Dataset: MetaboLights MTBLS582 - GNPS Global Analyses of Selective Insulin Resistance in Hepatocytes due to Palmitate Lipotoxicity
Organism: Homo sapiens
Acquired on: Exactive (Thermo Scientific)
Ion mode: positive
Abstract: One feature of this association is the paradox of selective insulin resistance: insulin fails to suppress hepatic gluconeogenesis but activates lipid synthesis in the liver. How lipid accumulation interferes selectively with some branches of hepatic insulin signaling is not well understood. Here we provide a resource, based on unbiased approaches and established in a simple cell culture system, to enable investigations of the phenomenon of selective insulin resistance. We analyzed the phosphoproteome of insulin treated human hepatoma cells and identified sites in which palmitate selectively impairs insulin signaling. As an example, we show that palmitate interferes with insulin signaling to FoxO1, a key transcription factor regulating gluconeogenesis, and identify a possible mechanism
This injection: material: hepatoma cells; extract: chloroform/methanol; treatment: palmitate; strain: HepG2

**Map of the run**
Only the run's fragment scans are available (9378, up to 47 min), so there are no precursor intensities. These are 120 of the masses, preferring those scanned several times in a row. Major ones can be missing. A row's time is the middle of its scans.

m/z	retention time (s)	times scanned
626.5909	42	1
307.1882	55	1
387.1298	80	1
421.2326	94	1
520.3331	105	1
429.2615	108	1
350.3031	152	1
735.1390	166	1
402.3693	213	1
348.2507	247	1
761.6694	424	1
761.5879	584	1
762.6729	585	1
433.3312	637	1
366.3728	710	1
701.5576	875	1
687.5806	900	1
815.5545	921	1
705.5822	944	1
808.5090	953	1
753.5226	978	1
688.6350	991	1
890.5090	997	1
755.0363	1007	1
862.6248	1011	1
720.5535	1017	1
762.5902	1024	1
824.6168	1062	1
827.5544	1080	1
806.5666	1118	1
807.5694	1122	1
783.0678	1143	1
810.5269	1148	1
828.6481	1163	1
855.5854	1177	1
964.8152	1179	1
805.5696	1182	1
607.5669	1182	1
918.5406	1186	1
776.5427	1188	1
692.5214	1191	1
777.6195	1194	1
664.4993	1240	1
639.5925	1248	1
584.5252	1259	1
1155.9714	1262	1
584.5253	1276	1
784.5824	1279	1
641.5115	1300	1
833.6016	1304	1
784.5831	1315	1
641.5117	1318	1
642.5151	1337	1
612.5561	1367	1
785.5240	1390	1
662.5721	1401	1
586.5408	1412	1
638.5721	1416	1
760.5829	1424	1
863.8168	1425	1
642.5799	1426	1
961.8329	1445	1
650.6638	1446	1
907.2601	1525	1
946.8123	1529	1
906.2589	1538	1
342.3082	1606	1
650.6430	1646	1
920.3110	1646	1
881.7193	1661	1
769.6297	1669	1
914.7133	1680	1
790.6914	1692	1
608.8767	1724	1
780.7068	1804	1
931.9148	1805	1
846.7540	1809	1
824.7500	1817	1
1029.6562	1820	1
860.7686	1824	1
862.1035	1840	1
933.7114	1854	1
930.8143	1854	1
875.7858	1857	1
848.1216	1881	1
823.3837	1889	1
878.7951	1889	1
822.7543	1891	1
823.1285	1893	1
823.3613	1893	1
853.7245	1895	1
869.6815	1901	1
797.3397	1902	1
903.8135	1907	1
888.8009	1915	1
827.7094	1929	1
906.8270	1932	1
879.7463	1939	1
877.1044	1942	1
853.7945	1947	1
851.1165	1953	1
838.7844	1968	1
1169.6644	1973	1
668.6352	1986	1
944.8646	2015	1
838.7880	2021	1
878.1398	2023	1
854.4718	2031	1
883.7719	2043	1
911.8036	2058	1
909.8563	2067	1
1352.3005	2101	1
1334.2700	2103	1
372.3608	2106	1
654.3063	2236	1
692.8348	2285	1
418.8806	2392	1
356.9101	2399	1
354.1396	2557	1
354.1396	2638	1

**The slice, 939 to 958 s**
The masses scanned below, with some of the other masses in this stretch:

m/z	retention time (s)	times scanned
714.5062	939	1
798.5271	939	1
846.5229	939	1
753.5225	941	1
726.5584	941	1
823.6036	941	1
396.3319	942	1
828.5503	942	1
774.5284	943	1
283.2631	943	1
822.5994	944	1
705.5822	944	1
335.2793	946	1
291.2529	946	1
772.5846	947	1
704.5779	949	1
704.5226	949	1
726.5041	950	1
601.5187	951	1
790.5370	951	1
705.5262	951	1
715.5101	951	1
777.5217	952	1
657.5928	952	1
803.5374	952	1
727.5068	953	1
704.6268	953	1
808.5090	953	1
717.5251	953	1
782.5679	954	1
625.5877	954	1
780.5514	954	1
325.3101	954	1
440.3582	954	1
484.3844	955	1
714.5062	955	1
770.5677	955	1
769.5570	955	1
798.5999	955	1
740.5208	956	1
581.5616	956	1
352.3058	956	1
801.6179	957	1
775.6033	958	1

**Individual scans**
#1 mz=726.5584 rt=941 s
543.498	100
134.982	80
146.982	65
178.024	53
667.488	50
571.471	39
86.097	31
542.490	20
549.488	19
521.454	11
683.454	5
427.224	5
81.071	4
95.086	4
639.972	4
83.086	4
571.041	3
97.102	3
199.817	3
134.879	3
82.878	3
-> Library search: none. No formula scored well. Precursor loses C3H9N to 667.488. Low-mass fragments fit 86.097 C5H12N+. Often a marker: 86.097 (leucine or isoleucine immonium); isomers are possible.

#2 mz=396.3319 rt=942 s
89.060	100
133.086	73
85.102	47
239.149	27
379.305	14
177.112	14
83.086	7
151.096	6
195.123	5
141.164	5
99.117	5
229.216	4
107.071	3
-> C20H46NO6+; most likely C20H42O6 as [M+NH4]+. No structure assigned. Confidence 0.97.
Chance of each structure for C20H42O6 [M+NH4]+: 2-[2-[2-[2-(2-decoxyethoxy)ethoxy]ethoxy]ethoxy]ethanol, CCCCCCCCCCOCCOCCOCCOCCOCCO: 52%; CCCCC(C)CCCCOCCOCCOCCOCCOCCO: 6%; CCCCCCC(C)CCOCCOCCOCCOCCOCCO: 5%; CC(C)CCCCCCCOCCOCCOCCOCCOCCO: 4%; CCCCCC(C)CCCOCCOCCOCCOCCOCCO: 4%; other: 29%
Assigned peaks: 83.086 C6H11+; 85.102 C6H13+; 89.060 C4H9O2+; 99.117 C7H15+; 133.086 C6H13O3+; 141.164 C10H21+; 177.112 C8H17O4+; 195.123 C8H19O5+; 239.149 C10H23O6+

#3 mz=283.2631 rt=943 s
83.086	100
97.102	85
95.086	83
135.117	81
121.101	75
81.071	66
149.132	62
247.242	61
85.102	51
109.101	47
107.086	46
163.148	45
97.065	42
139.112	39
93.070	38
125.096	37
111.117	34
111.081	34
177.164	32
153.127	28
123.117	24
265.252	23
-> Composition C18H35O2+; not identified further. Confidence 1.00.
Assigned peaks: 81.071 C6H9+; 83.086 C6H11+; 85.102 C6H13+; 93.070 C7H9+; 95.086 C7H11+; 97.065 C6H9O+; 97.102 C7H13+; 107.086 C8H11+; 109.101 C8H13+; 111.081 C7H11O+; 111.117 C8H15+; 121.101 C9H13+; 123.117 C9H15+; 125.096 C8H13O+; 135.117 C10H15+; 139.112 C9H15O+; 149.132 C11H17+; 153.127 C10H17O+

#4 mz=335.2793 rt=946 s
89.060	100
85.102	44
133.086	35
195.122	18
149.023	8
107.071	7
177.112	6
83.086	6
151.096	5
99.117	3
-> C18H39O5+; most likely C18H38O5 as [M+H]+. No structure assigned. Confidence 0.98.
Assigned peaks: 83.086 C6H11+; 85.102 C6H13+; 107.071 C4H11O3+; 151.096 C6H15O4+

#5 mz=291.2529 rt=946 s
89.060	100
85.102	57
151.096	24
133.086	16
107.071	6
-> C16H35O4+; most likely C16H34O4 as [M+H]+. No structure assigned. Confidence 1.00. Likely class: Organooxygen compounds.
Assigned peaks: 85.102 C6H13+; 107.071 C4H11O3+; 151.096 C6H15O4+

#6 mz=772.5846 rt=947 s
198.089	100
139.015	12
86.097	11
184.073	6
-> Composition C43H83NO8P+; not identified further. Confidence 0.99.
Chance of each structure for C43H83NO8P [M]+: CCCCCC=CCC=CCCCCCCCC(=O)OC(COC(=O)CCCCCCCCCCCCCCC)COP(=O)(OC)OCC[N+](C)(C)C (in silico): 16%; other: 84%
Assigned peaks: 86.097 C5H12N+; 139.015 C3H8O4P+; 184.073 C5H15NO4P+; 198.089 C6H17NO4P+

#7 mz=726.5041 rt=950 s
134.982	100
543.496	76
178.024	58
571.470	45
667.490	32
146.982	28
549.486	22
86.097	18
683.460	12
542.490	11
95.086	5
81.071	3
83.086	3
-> [M+Na]+ of PC 30:1, C38H74NO8P. This ion alone may not settle the call. Confidence 0.91.
Assigned peaks: 86.097 C5H12N+; 95.086 C7H11+; 134.982 CH5NaO4P+; 146.982 C2H5NaO4P+; 178.024 C3H10NNaO4P+; 549.486 C33H66NaO4+; 571.470 C35H64NaO4+

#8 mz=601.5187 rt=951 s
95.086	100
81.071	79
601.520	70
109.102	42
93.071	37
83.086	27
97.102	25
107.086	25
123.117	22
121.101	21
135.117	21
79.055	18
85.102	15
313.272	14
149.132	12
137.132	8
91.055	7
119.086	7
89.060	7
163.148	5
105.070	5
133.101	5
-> C39H69O4+; most likely C39H70O5 as [M+H-H2O]+. No structure assigned. Confidence 0.94. Likely class: Glycerolipids.
Assigned peaks: 79.055 C6H7+; 81.071 C6H9+; 83.086 C6H11+; 85.102 C6H13+; 91.055 C7H7+; 93.071 C7H9+; 95.086 C7H11+; 97.102 C7H13+; 105.070 C8H9+; 107.086 C8H11+; 109.102 C8H13+; 119.086 C9H11+; 121.101 C9H13+; 123.117 C9H15+; 135.117 C10H15+; 137.132 C10H17+; 163.148 C12H19+; 601.520 C39H69O4+ precursor

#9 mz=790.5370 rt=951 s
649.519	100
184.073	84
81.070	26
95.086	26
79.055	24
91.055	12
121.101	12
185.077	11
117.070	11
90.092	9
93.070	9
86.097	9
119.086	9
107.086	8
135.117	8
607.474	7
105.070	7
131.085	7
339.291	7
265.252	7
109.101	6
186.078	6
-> Composition C45H77NO8P+; not identified further. Confidence 1.00.
Assigned peaks: 79.055 C6H7+; 81.070 C6H9+; 86.097 C5H12N+; 90.092 C4H12NO+; 91.055 C7H7+; 93.070 C7H9+; 95.086 C7H11+; 105.070 C8H9+; 107.086 C8H11+; 109.101 C8H13+; 117.070 C9H9+; 119.086 C9H11+; 121.101 C9H13+; 131.085 C10H11+; 135.117 C10H15+; 184.073 C5H15NO4P+; 339.291 C21H39O3+

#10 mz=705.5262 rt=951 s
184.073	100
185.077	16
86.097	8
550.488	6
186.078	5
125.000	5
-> Likely the lipid PC 30:1 (C38H74NO8P, [M+H]+). What was isolated is the M+1 isotope of that ion. Confidence 0.87.

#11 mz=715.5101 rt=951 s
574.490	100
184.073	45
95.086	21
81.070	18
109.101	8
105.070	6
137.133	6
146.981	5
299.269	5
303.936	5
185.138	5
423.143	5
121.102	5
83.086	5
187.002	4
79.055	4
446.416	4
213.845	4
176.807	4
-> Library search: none. No formula scored well. Low-mass fragments fit 137.133 C10H17+, 109.101 C8H13+, 105.070 C8H9+, 95.086 C7H11+, 81.070 C6H9+.

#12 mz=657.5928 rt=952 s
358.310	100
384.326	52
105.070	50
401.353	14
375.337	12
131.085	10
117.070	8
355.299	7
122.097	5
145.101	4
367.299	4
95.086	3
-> Tentative composition C42H77N2O3+.

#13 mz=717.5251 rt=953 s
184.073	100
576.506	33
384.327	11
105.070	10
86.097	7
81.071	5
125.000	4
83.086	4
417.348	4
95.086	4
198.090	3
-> Tentative composition C39H75NO8P+. What was isolated is the M+1 isotope of that ion. Confidence 0.64.

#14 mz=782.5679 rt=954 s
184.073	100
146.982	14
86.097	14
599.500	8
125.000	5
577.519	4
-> Composition C42H82NNaO8P+; not identified further. Confidence 0.95.
Assigned peaks: 86.097 C5H12N+; 146.982 C2H5NaO4P+

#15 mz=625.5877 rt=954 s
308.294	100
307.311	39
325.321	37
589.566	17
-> Tentative composition C38H77N2O4+. This ion alone may not settle the call.

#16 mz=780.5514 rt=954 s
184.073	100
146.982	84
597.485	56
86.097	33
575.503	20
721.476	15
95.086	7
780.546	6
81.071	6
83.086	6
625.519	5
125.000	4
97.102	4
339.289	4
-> Composition C42H80NNaO8P+; not identified further. Confidence 0.99. Likely class: Glycerophospholipids.
Assigned peaks: 81.071 C6H9+; 83.086 C6H11+; 86.097 C5H12N+; 95.086 C7H11+; 146.982 C2H5NaO4P+; 575.503 C35H68NaO4+; 780.546 C42H80NNaO8P+ precursor

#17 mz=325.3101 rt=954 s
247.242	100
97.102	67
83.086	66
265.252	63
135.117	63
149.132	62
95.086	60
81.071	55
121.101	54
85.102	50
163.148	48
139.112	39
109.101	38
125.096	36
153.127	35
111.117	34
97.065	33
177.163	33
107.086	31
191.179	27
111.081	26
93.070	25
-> Composition C21H41O2+; not identified further. Confidence 1.00.
Assigned peaks: 81.071 C6H9+; 83.086 C6H11+; 85.102 C6H13+; 93.070 C7H9+; 95.086 C7H11+; 97.065 C6H9O+; 97.102 C7H13+; 107.086 C8H11+; 109.101 C8H13+; 111.081 C7H11O+; 111.117 C8H15+; 121.101 C9H13+; 125.096 C8H13O+; 135.117 C10H15+; 139.112 C9H15O+; 149.132 C11H17+; 153.127 C10H17O+; 163.148 C12H19+; 177.163 C13H21+

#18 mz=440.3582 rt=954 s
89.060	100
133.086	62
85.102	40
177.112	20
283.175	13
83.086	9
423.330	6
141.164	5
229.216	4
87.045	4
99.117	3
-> C22H50NO7+; most likely C22H46O7 as [M+NH4]+. No structure assigned. Confidence 0.99. Likely class: Organooxygen compounds.
Chance of each structure for C22H46O7 [M+NH4]+: CCCCCCCCCCOCCOCCOCCOCCOCCOCCO: 45%; CC(C)CCCCCCCOCCOCCOCCOCCOCCOCCO: 6%; other: 49%
Assigned peaks: 83.086 C6H11+; 85.102 C6H13+; 89.060 C4H9O2+; 133.086 C6H13O3+; 141.164 C10H21+; 177.112 C8H17O4+

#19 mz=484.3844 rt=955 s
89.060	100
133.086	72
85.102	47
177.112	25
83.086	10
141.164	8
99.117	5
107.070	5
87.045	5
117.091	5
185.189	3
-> Tentatively CCCCCCCCCCOCCOCCOCCOCCOCCOCCOCCO or a related isomer (C24H50O8, [M+NH4]+). Confidence 0.54.
Assigned peaks: 83.086 C6H11+; 85.102 C6H13+; 87.045 C4H7O2+; 89.060 C4H9O2+; 99.117 C7H15+; 107.070 C4H11O3+; 117.091 C6H13O2+; 133.086 C6H13O3+; 141.164 C10H21+; 177.112 C8H17O4+

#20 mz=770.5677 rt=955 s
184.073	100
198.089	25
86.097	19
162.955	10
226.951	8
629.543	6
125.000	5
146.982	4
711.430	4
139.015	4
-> Composition C43H81NO8P+; not identified further. Confidence 0.97.
Assigned peaks: 86.097 C5H12N+; 125.000 C2H6O4P+; 184.073 C5H15NO4P+; 198.089 C6H17NO4P+

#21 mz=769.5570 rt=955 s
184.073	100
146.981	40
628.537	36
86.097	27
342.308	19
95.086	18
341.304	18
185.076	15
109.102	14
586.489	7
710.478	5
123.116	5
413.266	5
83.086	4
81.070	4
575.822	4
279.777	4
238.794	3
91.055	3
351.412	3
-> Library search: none. No formula scored well. Low-mass fragments fit 109.102 C8H13+, 95.086 C7H11+, 86.097 C5H12N+.

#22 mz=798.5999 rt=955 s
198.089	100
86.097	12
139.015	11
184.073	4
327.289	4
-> Tentative composition C45H85NO8P+.
Assigned peaks: 86.097 C5H12N+; 139.015 C3H8O4P+; 198.089 C6H17NO4P+

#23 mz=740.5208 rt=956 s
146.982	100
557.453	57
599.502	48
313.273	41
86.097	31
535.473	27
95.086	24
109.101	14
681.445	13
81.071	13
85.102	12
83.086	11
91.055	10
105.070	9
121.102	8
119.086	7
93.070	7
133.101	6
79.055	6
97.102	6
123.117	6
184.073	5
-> Tentative composition C41H75NO8P+.

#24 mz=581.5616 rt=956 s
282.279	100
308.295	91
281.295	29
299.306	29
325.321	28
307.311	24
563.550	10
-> C36H73N2O3+; most likely C36H72N2O3 as [M+H]+. No structure assigned.

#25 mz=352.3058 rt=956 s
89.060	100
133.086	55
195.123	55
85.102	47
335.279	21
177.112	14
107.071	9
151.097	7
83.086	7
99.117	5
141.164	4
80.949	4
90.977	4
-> C18H42NO5+; most likely C18H38O5 as [M+NH4]+. No structure assigned. Confidence 0.99.
Chance of each structure for C18H38O5 [M+NH4]+: 2-[2-[2-(2-decoxyethoxy)ethoxy]ethoxy]ethanol, CCCCCCCCCCOCCOCCOCCOCCO: 20%; 2-[2-[2-[2-(8-methylnonoxy)ethoxy]ethoxy]ethoxy]ethanol, CC(C)CCCCCCCOCCOCCOCCOCCO: 5%; other: 75%
Assigned peaks: 83.086 C6H11+; 85.102 C6H13+; 99.117 C7H15+; 107.071 C4H11O3+; 141.164 C10H21+; 151.097 C6H15O4+; 195.123 C8H19O5+

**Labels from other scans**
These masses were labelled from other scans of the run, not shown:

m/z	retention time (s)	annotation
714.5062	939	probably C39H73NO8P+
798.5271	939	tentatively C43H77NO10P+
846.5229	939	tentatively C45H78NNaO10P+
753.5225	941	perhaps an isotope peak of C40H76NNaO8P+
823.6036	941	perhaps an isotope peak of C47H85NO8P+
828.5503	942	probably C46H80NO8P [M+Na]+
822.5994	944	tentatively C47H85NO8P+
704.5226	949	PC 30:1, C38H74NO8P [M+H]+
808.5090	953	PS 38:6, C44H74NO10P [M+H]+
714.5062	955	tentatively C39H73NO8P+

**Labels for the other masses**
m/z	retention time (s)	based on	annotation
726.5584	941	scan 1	not assigned
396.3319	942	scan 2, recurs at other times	probably C20H42O6 [M+NH4]+ (perhaps background, or a peak's tail)
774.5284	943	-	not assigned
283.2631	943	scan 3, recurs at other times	C18H35O2+ (perhaps background, or a peak's tail)
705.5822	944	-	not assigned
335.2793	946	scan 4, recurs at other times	probably C18H38O5 [M+H]+ (perhaps background, or a peak's tail)
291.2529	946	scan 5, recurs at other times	probably C16H34O4 [M+H]+ (perhaps background, or a peak's tail)
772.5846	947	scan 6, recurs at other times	C43H83NO8P+ (perhaps background, or a peak's tail)
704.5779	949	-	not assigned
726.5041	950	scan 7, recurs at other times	likely PC 30:1, C38H74NO8P [M+Na]+ (perhaps background, or a peak's tail)
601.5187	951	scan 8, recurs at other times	probably C39H70O5 [M+H-H2O]+ (perhaps background, or a peak's tail)
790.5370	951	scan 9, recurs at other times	C45H77NO8P+ (perhaps background, or a peak's tail)
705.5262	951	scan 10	perhaps an isotope peak of C38H75NO8P+
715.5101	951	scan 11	not assigned
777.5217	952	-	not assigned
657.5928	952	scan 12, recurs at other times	tentatively C42H77N2O3+ (perhaps background, or a peak's tail)
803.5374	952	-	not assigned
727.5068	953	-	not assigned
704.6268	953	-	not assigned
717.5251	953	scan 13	perhaps an isotope peak of C39H75NO8P+
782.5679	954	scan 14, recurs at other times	C42H82NNaO8P+ (perhaps background, or a peak's tail)
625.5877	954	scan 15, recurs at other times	tentatively C38H77N2O4+ (perhaps background, or a peak's tail)
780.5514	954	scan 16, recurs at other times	C42H80NNaO8P+ (perhaps background, or a peak's tail)
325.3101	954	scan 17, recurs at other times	C21H41O2+ (perhaps background, or a peak's tail)
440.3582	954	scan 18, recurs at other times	probably C22H46O7 [M+NH4]+ (perhaps background, or a peak's tail)
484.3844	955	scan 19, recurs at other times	tentatively CCCCCCCCCCOCCOCCOCCOCCOCCOCCOCCO or an isomer, C24H50O8 [M+NH4]+, usually a lab contaminant (perhaps background, or a peak's tail)
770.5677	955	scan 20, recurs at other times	C43H81NO8P+ (perhaps background, or a peak's tail)
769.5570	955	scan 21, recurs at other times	not assigned (perhaps background, or a peak's tail)
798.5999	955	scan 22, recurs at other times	tentatively C45H85NO8P+ (perhaps background, or a peak's tail)
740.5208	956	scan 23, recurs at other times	tentatively C41H75NO8P+ (perhaps background, or a peak's tail)
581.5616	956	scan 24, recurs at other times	probably C36H72N2O3 [M+H]+ (perhaps background, or a peak's tail)
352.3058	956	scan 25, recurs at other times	probably C18H38O5 [M+NH4]+ (perhaps background, or a peak's tail)
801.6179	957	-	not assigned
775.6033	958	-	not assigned